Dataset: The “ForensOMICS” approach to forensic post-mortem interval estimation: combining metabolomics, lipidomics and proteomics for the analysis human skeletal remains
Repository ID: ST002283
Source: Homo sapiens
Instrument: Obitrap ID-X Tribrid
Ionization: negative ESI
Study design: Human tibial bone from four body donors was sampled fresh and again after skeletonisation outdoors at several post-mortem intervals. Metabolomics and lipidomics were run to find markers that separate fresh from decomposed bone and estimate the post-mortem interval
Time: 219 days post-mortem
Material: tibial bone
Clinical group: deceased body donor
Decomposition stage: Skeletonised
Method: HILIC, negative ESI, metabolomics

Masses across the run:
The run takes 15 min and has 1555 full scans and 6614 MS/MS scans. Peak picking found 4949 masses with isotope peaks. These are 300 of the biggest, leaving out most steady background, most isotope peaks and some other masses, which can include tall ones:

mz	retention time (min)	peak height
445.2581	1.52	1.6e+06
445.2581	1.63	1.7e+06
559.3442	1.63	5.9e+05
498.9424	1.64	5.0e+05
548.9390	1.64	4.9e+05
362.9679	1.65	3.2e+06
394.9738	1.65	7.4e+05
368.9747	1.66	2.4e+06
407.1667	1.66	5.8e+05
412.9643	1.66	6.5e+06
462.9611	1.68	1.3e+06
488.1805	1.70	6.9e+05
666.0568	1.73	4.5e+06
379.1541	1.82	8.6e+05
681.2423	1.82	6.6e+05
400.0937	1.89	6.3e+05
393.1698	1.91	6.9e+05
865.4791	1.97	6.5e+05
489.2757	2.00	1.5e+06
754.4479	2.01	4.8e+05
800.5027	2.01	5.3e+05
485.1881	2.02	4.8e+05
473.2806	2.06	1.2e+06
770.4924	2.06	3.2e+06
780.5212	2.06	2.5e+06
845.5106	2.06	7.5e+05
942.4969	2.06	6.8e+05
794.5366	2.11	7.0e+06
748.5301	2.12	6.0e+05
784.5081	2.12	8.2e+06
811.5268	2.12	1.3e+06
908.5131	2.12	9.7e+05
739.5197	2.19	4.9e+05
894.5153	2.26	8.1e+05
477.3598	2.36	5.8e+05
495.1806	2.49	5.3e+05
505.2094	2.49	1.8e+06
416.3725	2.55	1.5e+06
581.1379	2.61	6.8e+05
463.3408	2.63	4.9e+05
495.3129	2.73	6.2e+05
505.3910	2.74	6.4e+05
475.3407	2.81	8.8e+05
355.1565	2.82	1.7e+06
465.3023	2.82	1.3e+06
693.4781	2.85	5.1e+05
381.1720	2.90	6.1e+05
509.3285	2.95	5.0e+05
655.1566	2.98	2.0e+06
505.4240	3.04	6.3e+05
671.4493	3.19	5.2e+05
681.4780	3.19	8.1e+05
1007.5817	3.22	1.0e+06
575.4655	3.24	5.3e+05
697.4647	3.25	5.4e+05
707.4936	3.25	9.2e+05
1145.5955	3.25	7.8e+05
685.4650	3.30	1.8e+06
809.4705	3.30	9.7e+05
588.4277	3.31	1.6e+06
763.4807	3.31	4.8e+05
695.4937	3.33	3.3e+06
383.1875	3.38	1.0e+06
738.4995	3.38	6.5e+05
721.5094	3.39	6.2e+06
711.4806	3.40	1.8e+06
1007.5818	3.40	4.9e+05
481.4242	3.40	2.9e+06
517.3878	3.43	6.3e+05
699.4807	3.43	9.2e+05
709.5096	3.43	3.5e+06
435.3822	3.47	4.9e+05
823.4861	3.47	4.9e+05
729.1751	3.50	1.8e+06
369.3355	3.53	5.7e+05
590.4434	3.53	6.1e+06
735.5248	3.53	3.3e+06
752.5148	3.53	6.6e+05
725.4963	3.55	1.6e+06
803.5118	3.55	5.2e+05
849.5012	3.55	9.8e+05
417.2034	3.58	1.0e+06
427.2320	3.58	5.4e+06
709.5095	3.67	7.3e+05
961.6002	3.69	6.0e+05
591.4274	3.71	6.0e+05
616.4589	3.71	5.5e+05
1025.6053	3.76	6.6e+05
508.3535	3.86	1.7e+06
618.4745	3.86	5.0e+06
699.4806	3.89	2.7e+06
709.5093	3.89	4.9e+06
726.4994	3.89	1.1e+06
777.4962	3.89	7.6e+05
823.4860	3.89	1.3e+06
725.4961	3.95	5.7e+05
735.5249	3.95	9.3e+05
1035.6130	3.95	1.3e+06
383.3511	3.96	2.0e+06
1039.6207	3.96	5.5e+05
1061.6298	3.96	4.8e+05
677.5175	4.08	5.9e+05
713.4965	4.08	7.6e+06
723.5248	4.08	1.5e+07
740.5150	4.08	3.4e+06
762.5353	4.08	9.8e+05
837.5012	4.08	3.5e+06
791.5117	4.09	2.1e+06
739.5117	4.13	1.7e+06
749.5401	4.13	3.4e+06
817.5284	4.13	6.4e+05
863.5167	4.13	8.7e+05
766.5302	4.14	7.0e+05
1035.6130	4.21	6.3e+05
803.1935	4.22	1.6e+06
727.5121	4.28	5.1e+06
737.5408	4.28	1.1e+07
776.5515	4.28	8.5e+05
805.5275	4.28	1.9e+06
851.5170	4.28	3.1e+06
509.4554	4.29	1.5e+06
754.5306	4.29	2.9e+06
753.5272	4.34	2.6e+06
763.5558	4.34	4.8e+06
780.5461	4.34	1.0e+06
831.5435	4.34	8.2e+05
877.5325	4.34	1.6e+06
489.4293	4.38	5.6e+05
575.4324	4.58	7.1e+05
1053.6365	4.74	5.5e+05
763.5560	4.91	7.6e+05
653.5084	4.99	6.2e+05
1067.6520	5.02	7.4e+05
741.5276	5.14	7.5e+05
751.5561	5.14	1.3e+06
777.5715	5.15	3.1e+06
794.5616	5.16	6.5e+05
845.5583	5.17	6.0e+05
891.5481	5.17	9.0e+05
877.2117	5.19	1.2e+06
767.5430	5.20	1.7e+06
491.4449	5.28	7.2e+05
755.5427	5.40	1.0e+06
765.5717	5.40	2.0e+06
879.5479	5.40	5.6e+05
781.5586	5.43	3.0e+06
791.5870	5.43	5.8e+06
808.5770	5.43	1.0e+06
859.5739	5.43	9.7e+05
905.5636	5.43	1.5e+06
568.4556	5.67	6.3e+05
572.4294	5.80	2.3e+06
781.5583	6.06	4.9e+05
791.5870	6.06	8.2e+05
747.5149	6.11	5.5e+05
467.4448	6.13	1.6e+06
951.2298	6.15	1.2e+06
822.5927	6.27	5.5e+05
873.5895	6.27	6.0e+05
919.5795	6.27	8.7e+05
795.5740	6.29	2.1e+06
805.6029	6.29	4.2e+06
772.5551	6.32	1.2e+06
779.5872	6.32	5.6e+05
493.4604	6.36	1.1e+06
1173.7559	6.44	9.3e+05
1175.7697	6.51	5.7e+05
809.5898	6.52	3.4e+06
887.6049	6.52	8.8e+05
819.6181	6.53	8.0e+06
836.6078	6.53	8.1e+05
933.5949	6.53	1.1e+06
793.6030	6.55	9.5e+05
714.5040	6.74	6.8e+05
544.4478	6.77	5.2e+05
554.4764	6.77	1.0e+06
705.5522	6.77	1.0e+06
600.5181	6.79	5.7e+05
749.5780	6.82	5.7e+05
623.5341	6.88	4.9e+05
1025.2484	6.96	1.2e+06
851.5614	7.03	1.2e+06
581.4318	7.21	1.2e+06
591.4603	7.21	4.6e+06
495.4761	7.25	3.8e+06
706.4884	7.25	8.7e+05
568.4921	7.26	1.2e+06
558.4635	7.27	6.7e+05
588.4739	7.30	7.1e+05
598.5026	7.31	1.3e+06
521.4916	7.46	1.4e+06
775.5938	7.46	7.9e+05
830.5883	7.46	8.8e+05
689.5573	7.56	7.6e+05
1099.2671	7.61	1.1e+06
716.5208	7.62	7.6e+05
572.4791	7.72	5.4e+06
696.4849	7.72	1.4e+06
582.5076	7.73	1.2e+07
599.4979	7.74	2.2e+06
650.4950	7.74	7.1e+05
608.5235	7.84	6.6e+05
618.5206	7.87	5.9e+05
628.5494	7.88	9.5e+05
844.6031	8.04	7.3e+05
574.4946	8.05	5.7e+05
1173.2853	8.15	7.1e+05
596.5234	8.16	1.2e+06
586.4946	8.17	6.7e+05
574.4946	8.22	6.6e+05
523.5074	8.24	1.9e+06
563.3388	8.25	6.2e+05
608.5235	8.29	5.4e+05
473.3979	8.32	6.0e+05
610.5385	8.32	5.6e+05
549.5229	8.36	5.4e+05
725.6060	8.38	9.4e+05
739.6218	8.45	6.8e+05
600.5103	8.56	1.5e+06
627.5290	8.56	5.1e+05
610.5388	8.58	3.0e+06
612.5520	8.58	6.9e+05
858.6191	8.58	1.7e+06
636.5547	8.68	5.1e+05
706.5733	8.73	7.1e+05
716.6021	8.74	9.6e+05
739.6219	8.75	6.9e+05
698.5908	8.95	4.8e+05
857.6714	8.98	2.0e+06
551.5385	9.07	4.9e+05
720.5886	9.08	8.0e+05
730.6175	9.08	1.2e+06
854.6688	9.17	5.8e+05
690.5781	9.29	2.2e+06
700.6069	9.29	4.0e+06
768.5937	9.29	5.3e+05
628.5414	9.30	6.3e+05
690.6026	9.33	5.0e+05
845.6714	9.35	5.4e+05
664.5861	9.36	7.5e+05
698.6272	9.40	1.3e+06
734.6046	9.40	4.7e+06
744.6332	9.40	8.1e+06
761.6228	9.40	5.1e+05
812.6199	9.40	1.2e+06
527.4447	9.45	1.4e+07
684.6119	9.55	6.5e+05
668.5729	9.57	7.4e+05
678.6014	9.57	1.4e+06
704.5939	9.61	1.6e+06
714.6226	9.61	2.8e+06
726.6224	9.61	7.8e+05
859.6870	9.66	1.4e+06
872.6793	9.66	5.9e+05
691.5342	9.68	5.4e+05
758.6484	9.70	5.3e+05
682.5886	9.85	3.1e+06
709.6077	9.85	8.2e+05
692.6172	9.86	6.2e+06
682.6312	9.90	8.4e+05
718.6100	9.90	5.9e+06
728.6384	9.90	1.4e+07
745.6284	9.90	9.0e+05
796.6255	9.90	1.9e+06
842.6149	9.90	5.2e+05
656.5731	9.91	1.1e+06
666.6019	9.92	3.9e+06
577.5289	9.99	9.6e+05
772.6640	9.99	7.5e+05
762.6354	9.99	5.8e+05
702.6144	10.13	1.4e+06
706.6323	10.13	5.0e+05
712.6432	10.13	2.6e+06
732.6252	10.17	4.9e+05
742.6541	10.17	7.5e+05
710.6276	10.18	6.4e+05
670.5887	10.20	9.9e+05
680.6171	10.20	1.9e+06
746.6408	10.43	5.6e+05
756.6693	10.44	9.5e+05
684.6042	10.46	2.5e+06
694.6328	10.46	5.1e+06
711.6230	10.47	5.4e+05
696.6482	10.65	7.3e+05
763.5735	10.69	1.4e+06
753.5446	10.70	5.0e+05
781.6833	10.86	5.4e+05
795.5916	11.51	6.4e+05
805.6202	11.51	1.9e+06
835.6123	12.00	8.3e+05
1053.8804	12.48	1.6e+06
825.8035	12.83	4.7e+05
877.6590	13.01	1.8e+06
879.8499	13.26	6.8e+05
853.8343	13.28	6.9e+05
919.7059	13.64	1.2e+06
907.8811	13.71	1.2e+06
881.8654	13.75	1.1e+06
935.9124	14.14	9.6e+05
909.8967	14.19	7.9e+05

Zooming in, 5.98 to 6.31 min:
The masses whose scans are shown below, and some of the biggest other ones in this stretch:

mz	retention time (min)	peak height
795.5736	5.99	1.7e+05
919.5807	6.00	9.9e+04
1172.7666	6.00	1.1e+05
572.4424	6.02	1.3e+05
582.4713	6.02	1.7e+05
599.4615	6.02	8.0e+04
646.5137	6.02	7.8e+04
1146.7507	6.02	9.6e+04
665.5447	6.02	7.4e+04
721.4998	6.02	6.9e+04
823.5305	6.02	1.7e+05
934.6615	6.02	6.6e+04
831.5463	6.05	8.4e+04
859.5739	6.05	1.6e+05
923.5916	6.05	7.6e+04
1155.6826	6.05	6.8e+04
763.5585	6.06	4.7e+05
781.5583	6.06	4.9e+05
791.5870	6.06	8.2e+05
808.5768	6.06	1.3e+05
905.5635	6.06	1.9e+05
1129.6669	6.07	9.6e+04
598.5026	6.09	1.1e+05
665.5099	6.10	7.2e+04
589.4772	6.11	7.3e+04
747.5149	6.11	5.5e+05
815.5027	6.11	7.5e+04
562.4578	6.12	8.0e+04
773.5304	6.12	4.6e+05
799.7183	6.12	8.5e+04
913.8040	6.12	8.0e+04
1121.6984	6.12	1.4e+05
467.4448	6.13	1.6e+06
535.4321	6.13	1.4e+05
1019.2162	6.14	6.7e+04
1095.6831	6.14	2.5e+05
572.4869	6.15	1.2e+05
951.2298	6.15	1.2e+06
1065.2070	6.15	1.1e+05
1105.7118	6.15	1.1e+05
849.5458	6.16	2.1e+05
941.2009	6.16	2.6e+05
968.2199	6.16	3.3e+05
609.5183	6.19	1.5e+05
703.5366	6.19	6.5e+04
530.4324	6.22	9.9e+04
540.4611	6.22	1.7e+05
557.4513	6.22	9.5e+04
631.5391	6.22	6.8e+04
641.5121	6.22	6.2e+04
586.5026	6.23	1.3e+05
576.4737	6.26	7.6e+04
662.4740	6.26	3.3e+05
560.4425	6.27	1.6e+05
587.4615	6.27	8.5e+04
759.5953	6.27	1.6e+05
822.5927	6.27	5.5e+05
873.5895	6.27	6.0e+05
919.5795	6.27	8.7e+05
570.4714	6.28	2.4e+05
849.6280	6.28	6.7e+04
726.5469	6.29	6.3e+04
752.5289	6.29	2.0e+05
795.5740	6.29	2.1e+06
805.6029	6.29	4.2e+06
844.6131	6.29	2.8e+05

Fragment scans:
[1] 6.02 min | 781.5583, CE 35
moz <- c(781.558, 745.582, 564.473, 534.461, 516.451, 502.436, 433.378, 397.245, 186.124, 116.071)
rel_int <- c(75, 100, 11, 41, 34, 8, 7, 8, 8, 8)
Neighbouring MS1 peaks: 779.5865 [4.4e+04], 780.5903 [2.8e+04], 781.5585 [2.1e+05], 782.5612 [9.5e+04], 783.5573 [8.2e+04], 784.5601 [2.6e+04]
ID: Neutral losses: HCl to 745.582.

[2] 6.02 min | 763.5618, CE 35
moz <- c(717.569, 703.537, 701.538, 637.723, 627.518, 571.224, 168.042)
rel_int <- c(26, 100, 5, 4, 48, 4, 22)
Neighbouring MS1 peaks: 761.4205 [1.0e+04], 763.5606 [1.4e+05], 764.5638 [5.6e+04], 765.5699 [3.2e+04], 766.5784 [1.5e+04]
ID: Best ion formula, uncertain: C40H80N2O9P-. This scan alone may not settle the call. Confidence 0.76.
Fragment ions:
- m/z 703.537 C38H76N2O7P- loss of C2H4O2
- m/z 168.042 C4H11NO4P-

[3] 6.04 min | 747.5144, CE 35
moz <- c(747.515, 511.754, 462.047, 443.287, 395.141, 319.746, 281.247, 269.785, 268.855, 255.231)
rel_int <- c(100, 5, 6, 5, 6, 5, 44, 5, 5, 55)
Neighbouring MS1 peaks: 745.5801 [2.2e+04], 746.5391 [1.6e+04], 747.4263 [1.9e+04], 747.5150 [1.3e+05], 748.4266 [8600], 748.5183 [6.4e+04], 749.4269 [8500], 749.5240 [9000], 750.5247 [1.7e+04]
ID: Ion C40H76O10P-, likely [M-H]- of C40H77O10P; structure open. Confidence 0.74.
Fragment ions:
- m/z 747.515 C40H76O10P- precursor
- m/z 281.247 C18H33O2-
- m/z 255.231 C16H31O2-

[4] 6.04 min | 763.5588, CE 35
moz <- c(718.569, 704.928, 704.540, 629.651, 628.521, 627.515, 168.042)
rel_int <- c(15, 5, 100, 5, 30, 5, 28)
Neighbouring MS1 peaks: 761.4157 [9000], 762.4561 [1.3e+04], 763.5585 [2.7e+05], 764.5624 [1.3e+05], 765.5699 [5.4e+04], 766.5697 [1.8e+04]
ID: Best ion formula, uncertain: C40H80N2O9P-. Confidence 0.78.
Fragment ions:
- m/z 168.042 C4H11NO4P-

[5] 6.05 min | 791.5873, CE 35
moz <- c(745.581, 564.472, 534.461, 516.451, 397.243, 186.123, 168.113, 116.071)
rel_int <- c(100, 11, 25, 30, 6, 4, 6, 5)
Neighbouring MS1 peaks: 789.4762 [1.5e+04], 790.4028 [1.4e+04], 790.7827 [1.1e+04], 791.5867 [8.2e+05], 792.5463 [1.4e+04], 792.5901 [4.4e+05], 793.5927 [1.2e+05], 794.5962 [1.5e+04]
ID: Neutral losses: CH2O2 to 745.581.

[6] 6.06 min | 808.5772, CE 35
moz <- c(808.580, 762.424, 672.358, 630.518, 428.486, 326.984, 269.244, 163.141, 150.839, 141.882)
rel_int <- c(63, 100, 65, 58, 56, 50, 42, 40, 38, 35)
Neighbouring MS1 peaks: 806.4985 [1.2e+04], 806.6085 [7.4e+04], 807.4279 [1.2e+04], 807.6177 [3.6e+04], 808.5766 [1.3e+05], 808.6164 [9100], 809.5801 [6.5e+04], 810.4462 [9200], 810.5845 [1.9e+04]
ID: Best ion formula, uncertain: C42H82NO13-. Another ion of the same compound would help confirm this. Much of the strong signal is not assigned to this ion.

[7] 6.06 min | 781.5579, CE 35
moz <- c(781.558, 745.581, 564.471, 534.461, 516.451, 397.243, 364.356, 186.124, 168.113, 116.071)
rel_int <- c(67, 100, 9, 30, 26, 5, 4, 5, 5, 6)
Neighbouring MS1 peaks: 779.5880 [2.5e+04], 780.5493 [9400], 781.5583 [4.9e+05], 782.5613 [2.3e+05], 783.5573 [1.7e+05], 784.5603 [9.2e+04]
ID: Neutral losses: HCl to 745.581.

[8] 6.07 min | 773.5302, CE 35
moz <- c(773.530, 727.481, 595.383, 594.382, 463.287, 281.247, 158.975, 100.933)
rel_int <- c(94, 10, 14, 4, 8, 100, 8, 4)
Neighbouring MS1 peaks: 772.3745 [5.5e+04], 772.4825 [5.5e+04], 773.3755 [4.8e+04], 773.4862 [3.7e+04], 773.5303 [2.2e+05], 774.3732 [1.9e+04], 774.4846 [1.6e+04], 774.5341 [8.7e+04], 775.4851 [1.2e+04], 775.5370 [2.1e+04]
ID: phosphatidylglycerol (or its isomer BMP); PG 18:1_18:1; C42H79O10P; [M-H]-.
Fragment ions:
- m/z 773.530 C42H78O10P- precursor
- m/z 281.247 C18H33O2-

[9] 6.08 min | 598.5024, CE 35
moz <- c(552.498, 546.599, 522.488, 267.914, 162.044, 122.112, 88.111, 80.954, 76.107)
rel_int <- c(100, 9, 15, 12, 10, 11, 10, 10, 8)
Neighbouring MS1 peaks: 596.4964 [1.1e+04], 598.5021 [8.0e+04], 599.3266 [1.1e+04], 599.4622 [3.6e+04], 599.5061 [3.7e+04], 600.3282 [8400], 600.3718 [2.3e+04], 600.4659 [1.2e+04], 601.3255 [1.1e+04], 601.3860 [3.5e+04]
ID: Best ion formula, uncertain: C35H68NO6-. Confidence 0.69.
Fragment ions:
- m/z 552.498 C34H66NO4- loss of CH2O2
- m/z 522.488 C33H64NO3- loss of C2H4O3

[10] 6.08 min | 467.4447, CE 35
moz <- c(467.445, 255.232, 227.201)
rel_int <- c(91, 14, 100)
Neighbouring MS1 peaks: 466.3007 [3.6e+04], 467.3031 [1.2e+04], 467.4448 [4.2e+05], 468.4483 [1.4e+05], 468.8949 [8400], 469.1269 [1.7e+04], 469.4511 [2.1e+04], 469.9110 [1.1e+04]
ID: Ion C30H59O3-, likely [M-H]- of C30H60O3; structure open. Confidence 0.70. Class: Fatty Acyls. This scan alone may not settle the call.
Fragment ions:
- m/z 467.445 C30H59O3- precursor
- m/z 255.232 C16H31O2-
- m/z 227.201 C14H27O2-

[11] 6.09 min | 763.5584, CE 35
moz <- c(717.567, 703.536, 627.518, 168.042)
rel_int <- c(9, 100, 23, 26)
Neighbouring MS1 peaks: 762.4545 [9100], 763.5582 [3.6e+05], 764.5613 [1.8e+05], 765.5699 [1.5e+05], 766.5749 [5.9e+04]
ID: Best ion formula, uncertain: C40H80N2O9P-. This scan alone may not settle the call. Confidence 0.76.
Fragment ions:
- m/z 703.536 C38H76N2O7P- loss of C2H4O2
- m/z 168.042 C4H11NO4P-

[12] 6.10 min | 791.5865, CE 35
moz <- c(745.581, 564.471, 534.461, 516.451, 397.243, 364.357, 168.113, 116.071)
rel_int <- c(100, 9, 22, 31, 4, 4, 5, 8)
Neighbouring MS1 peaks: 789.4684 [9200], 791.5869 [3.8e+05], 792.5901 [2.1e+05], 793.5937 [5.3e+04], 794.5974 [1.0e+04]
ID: Neutral losses: CH2O2 to 745.581.

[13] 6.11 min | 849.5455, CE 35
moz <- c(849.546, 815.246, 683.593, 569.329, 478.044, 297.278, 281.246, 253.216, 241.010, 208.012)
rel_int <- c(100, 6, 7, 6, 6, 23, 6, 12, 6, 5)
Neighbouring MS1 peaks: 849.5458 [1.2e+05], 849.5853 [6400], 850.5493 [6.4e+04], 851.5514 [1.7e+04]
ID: Lipid: PI 16:1_19:0 (C44H83O13P, [M-H]-).
Fragment ions:
- m/z 849.546 C44H82O13P- precursor
- m/z 569.329 C30H49O10-
- m/z 297.278 C19H37O2-
- m/z 281.246 C18H33O2-
- m/z 253.216 C16H29O2-
- m/z 241.010 C6H10O8P-

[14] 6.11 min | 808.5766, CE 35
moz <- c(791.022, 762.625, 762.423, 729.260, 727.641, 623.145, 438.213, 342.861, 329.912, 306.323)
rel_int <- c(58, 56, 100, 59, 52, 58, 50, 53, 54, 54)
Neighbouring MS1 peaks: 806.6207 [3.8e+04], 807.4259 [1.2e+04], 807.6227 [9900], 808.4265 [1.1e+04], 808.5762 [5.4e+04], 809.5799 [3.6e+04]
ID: Best ion formula, uncertain: C42H82NO13-. Another ion of the same compound would help confirm this. Much of the strong signal is not assigned to this ion.

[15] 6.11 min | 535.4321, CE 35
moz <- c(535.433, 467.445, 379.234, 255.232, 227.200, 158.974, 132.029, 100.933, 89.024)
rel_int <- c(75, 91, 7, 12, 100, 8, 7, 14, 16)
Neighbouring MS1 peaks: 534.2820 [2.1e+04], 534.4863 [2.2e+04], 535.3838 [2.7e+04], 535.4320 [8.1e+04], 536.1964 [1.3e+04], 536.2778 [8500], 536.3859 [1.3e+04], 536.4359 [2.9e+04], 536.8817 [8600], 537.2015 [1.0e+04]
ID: Elutes with scan 10, and together they fit one molecule, C30H60O3, as [M-H]- there and [M-H+HCOONa]- here. The ion is then C31H60NaO5-.
Fragment ions:
- m/z 535.433 C31H60NaO5- precursor
- m/z 467.445 C30H59O3- loss of CHNaO2
- m/z 255.232 C16H31O2-
- m/z 227.200 C14H27O2-
- m/z 89.024 C3H5O3-

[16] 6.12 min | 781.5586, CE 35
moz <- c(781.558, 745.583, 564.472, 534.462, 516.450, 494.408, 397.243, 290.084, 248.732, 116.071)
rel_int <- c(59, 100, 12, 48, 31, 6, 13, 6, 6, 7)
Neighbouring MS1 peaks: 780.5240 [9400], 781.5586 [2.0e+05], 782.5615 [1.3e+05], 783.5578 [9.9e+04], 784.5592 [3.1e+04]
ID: Neutral losses: HCl to 745.583.

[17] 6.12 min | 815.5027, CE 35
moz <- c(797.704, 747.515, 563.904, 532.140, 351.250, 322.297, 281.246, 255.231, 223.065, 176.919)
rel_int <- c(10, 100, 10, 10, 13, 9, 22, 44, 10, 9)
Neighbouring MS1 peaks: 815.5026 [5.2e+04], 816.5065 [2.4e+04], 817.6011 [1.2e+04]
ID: Elutes with scan 3, and together they fit one molecule, C40H77O10P, as [M-H]- there and [M-H+HCOONa]- here. The ion is then C41H77NaO12P-.
Fragment ions:
- m/z 255.231 C16H31O2-

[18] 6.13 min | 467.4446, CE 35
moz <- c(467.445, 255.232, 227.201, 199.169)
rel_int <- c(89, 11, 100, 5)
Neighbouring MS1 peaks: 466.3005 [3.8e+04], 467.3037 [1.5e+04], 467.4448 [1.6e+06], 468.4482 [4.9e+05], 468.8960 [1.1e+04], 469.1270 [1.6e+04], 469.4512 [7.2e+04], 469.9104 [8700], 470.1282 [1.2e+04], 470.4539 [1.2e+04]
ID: Ion C30H59O3-, likely [M-H]- of C30H60O3; structure open. Confidence 0.75. Class: Fatty Acyls.
Chance of each structure for C30H60O3 [M-H]-:
- 16-hydroxyhexadecyl tetradecanoate, CCCCCCCCCCCCCC(=O)OCCCCCCCCCCCCCCCCO 0.07
- 2-hydroxyhexadecyl tetradecanoate, CCCCCCCCCCCCCCC(O)COC(=O)CCCCCCCCCCCCC 0.04
- other 0.89
Fragment ions:
- m/z 467.445 C30H59O3- precursor
- m/z 255.232 C16H31O2-
- m/z 227.201 C14H27O2-
- m/z 199.169 C12H23O2-

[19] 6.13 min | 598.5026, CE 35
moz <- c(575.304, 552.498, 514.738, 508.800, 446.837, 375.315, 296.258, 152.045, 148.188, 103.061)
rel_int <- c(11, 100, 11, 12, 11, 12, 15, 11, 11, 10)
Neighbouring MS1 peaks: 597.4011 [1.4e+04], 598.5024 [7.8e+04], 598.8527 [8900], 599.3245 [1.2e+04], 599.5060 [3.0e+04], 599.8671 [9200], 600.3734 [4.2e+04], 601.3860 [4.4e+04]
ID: Best ion formula, uncertain: C35H68NO6-. Confidence 0.75.
Fragment ions:
- m/z 552.498 C34H66NO4- loss of CH2O2
- m/z 296.258 C18H34NO2-

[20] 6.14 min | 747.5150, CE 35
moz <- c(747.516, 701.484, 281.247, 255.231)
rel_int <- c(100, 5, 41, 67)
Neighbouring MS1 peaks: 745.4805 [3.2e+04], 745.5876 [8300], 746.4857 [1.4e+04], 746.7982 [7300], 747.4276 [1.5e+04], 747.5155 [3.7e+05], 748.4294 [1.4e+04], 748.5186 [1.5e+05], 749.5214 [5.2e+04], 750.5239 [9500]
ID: Level 3: PG 16:0_18:1 | C40H77O10P | [M-H]-.
Fragment ions:
- m/z 747.516 C40H76O10P- precursor
- m/z 281.247 C18H33O2-
- m/z 255.231 C16H31O2-

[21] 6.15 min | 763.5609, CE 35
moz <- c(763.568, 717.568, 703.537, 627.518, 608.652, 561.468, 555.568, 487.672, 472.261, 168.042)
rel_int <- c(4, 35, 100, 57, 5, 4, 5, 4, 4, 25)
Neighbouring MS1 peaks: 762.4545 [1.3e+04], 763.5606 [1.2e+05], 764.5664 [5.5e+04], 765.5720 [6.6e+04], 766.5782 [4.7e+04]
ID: Best ion formula, uncertain: C40H80N2O9P-. This scan alone may not settle the call. Confidence 0.76.
Fragment ions:
- m/z 703.537 C38H76N2O7P- loss of C2H4O2
- m/z 168.042 C4H11NO4P-

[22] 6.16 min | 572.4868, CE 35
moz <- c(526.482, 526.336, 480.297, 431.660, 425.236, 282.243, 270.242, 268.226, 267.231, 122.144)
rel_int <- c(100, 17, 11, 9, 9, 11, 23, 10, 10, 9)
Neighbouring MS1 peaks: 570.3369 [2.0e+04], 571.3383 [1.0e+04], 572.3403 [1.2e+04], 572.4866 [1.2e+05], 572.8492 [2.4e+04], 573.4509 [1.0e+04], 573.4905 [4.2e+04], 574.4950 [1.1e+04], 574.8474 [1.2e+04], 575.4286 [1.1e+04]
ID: Ion formula C33H66NO6-; adduct and structure open. Confidence 1.00. Class: Sphingolipids.
Fragment ions:
- m/z 526.482 C32H64NO4- loss of CH2O2
- m/z 282.243 C17H32NO2-
- m/z 270.242 C16H32NO2-
- m/z 268.226 C16H30NO2-
- m/z 267.231 C17H31O2-

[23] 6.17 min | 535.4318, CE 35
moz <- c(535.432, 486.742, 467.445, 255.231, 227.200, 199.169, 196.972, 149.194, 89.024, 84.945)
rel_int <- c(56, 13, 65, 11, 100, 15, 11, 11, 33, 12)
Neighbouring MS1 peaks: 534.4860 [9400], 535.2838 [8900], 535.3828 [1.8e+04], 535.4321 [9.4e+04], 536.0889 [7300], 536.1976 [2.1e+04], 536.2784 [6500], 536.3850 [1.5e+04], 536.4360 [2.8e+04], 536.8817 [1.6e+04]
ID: Appears at about the same time as scan 10, and together they fit one molecule, C30H60O3, as [M-H]- there and [M-H+HCOONa]- here. That would make the ion C31H60NaO5-.
Fragment ions:
- m/z 535.432 C31H60NaO5- precursor
- m/z 467.445 C30H59O3- loss of CHNaO2
- m/z 255.231 C16H31O2-
- m/z 227.200 C14H27O2-
- m/z 199.169 C12H23O2-
- m/z 89.024 C3H5O3-

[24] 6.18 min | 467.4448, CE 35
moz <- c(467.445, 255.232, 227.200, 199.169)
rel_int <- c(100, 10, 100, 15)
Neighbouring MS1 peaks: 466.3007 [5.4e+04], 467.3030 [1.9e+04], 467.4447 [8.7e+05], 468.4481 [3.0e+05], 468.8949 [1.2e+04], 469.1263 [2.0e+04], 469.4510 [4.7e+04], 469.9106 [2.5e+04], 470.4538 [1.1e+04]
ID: Ion C30H59O3-, likely [M-H]- of C30H60O3; structure open. Confidence 0.75. Class: Fatty Acyls.
Chance of each structure for C30H60O3 [M-H]-:
- 16-hydroxyhexadecyl tetradecanoate, CCCCCCCCCCCCCC(=O)OCCCCCCCCCCCCCCCCO 0.07
- 2-hydroxyhexadecyl tetradecanoate, CCCCCCCCCCCCCCC(O)COC(=O)CCCCCCCCCCCCC 0.04
- other 0.89
Fragment ions:
- m/z 467.445 C30H59O3- precursor
- m/z 255.232 C16H31O2-
- m/z 227.200 C14H27O2-
- m/z 199.169 C12H23O2-

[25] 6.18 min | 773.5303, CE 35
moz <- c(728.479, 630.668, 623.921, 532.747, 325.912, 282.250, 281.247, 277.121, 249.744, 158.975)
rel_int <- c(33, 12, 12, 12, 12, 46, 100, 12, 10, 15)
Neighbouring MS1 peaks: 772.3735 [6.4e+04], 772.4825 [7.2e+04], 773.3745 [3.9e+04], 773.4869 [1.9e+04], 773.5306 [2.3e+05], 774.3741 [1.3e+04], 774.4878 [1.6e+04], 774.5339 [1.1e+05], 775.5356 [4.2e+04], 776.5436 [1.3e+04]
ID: Ion formula C42H78O10P-; adduct and structure open. This scan alone may not settle the call.

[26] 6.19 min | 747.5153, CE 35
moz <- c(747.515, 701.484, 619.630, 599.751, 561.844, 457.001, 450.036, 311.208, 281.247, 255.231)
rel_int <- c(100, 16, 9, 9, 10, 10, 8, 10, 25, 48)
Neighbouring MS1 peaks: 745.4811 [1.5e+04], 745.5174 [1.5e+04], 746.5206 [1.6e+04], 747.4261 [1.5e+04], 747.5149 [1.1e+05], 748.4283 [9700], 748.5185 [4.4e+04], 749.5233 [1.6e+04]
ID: Level 3: PG 16:0_18:1 | C40H77O10P | [M-H]-.
Fragment ions:
- m/z 747.515 C40H76O10P- precursor
- m/z 311.208 C14H31O7-
- m/z 281.247 C18H33O2-
- m/z 255.231 C16H31O2-

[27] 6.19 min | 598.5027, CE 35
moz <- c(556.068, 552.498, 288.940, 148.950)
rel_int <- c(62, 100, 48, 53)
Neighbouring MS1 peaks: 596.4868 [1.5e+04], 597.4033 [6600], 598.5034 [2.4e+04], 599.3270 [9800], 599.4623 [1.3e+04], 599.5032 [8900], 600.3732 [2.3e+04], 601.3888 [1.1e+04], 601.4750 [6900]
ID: Best ion formula, uncertain: C35H68NO6-. Much of the strong signal is not assigned to this ion.

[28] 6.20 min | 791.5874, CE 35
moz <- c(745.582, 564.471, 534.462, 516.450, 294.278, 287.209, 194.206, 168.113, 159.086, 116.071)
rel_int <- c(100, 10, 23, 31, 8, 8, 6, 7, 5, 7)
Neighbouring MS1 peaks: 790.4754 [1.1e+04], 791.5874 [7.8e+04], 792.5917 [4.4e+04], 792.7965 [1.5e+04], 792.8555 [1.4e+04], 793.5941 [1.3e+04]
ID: Neutral losses: CH2O2 to 745.582.

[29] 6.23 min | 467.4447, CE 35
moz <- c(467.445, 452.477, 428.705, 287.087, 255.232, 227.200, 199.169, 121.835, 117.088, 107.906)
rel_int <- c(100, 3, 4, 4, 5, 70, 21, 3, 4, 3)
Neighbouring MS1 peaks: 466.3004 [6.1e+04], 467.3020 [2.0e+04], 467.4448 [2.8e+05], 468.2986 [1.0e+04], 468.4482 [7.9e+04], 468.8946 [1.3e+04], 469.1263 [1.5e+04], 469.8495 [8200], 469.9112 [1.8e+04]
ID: Ion C30H59O3-, likely [M-H]- of C30H60O3; structure open. Confidence 0.74. Class: Fatty Acyls.
Chance of each structure for C30H60O3 [M-H]-:
- 16-hydroxyhexadecyl tetradecanoate, CCCCCCCCCCCCCC(=O)OCCCCCCCCCCCCCCCCO 0.07
- 2-hydroxyhexadecyl tetradecanoate, CCCCCCCCCCCCCCC(O)COC(=O)CCCCCCCCCCCCC 0.04
- other 0.89
Fragment ions:
- m/z 467.445 C30H59O3- precursor
- m/z 255.232 C16H31O2-
- m/z 227.200 C14H27O2-
- m/z 199.169 C12H23O2-

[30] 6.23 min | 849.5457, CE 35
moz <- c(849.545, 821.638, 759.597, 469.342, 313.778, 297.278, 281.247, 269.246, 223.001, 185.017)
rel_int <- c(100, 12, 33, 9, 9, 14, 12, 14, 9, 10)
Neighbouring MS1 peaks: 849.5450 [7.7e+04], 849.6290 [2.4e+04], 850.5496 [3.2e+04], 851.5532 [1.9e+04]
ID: Best ion formula, uncertain: C44H82O13P-. Confidence 0.55.
Fragment ions:
- m/z 849.545 C44H82O13P- precursor
- m/z 469.342 C27H50O4P-
- m/z 297.278 C19H37O2-
- m/z 281.247 C18H33O2-
- m/z 269.246 C17H33O2-

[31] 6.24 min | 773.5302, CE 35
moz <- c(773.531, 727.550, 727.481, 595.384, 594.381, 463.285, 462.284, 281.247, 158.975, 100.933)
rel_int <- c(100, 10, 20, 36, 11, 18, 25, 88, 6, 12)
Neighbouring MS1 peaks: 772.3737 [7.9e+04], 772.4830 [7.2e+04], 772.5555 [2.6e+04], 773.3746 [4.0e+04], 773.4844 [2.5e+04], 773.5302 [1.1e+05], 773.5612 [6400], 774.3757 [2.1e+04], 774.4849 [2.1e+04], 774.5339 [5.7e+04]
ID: Level 3: PG 18:1_18:1 | C42H79O10P | [M-H]-. Double-bond positions are not determined.
Fragment ions:
- m/z 773.531 C42H78O10P- precursor
- m/z 281.247 C18H33O2-

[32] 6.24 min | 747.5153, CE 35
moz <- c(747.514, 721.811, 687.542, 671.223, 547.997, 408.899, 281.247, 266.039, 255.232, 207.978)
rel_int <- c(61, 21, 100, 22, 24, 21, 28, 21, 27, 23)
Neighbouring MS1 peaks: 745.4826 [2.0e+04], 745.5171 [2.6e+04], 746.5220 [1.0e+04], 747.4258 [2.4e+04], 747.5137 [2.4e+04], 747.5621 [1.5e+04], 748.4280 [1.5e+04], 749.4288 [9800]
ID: Best ion formula, uncertain: C40H76O10P-. The spectrum may be mixed.

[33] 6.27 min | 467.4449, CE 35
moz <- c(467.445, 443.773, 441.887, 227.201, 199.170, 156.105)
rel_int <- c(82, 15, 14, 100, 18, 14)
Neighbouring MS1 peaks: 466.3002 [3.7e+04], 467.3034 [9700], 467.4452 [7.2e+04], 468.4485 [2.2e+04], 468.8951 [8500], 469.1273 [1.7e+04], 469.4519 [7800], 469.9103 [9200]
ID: Ion C30H59O3-, likely [M-H]- of C30H60O3; structure open. Confidence 0.70. Class: Fatty Acyls. This scan alone may not settle the call.
Fragment ions:
- m/z 467.445 C30H59O3- precursor
- m/z 227.201 C14H27O2-
- m/z 199.170 C12H23O2-

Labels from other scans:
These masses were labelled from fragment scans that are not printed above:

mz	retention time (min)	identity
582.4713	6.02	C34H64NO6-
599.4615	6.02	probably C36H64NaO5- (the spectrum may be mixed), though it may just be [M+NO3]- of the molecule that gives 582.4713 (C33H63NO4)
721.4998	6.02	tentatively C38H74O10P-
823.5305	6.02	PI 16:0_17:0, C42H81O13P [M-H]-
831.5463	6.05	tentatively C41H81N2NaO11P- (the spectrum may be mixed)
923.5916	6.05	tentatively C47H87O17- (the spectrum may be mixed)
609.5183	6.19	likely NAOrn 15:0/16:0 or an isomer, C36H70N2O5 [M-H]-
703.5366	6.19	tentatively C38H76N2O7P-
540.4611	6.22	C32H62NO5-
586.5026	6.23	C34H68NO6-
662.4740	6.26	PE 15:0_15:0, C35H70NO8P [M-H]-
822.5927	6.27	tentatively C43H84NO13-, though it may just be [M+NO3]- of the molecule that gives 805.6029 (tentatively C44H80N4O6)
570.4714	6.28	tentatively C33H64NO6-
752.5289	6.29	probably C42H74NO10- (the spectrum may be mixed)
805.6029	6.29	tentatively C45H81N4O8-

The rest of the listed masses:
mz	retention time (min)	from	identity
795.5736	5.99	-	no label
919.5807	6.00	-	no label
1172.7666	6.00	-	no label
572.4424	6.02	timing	probably [M+Cl]- of the molecule that gives 582.4713 (C33H63NO4)
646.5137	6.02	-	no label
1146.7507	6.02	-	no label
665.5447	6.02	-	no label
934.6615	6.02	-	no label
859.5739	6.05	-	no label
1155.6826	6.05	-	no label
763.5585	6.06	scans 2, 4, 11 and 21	tentatively C40H80N2O9P-
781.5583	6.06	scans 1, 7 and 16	no label
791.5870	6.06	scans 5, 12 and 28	no label
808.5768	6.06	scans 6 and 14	tentatively C42H82NO13- (the spectrum may be mixed)
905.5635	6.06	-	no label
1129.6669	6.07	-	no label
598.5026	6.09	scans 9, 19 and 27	tentatively C35H68NO6-
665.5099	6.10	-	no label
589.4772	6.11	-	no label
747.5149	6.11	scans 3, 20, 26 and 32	PG 16:0_18:1 or its isomer BMP, C40H77O10P [M-H]-
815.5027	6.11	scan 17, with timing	probably [M-H+HCOONa]- of the molecule that gives 747.5149 (PG 16:0_18:1 or its isomer BMP)
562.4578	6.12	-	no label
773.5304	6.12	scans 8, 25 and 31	PG 18:1_18:1 or its isomer BMP, C42H79O10P [M-H]-
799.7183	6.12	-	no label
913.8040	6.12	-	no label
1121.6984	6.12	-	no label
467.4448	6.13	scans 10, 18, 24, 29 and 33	probably C30H60O3 [M-H]-
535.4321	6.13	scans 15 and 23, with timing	probably [M-H+HCOONa]- of the molecule that gives 467.4448 (C30H60O3)
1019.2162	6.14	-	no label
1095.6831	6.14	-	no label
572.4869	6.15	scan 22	C33H66NO6-
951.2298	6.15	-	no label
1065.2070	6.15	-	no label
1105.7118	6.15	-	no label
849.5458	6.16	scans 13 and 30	PI 16:1_19:0, C44H83O13P [M-H]-
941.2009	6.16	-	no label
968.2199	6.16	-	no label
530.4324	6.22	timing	probably [M+Cl]- of the molecule that gives 540.4611 (C31H61NO3)
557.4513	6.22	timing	probably [M+NO3]- of the molecule that gives 540.4611 (C31H61NO3)
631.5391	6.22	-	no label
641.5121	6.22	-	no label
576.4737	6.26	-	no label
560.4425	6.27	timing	probably [M+Cl]- of the molecule that gives 570.4714 (tentatively C32H63NO4)
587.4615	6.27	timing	probably [M+NO3]- of the molecule that gives 570.4714 (tentatively C32H63NO4)
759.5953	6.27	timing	probably [M-H]- of the molecule that gives 805.6029 (tentatively C44H80N4O6)
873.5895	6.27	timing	probably [M+HCOO+HCOONa]- of the molecule that gives 805.6029 (tentatively C44H80N4O6)
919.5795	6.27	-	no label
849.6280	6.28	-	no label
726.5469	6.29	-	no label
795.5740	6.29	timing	probably [M+Cl]- of the molecule that gives 805.6029 (tentatively C44H80N4O6)
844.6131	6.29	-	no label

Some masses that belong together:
- At 6.02 min, 2 masses probably come from one molecule, C33H63NO4: 582.4713 [M+HCOO]- and 572.4424 [M+Cl]-.
- At 6.11 min, 2 masses probably come from one molecule, PG 16:0_18:1 or its isomer BMP (C40H77O10P): 747.5149 [M-H]- and 815.5027 [M-H+HCOONa]-.
- At 6.13 min, 2 masses probably come from one molecule, C30H60O3: 467.4448 [M-H]- and 535.4321 [M-H+HCOONa]-.
- At 6.22 min, 3 masses probably come from one molecule, C31H61NO3: 540.4611 [M+HCOO]-, 530.4324 [M+Cl]- and 557.4513 [M+NO3]-.
- At 6.28 min, 3 masses probably come from one molecule, C32H63NO4: 570.4714 [M+HCOO]-, 560.4425 [M+Cl]- and 587.4615 [M+NO3]-.
- At 6.29 min, 4 masses probably come from one molecule, C44H80N4O6: 805.6029 [M+HCOO]-, 759.5953 [M-H]-, 795.5740 [M+Cl]- and 873.5895 [M+HCOO+HCOONa]-.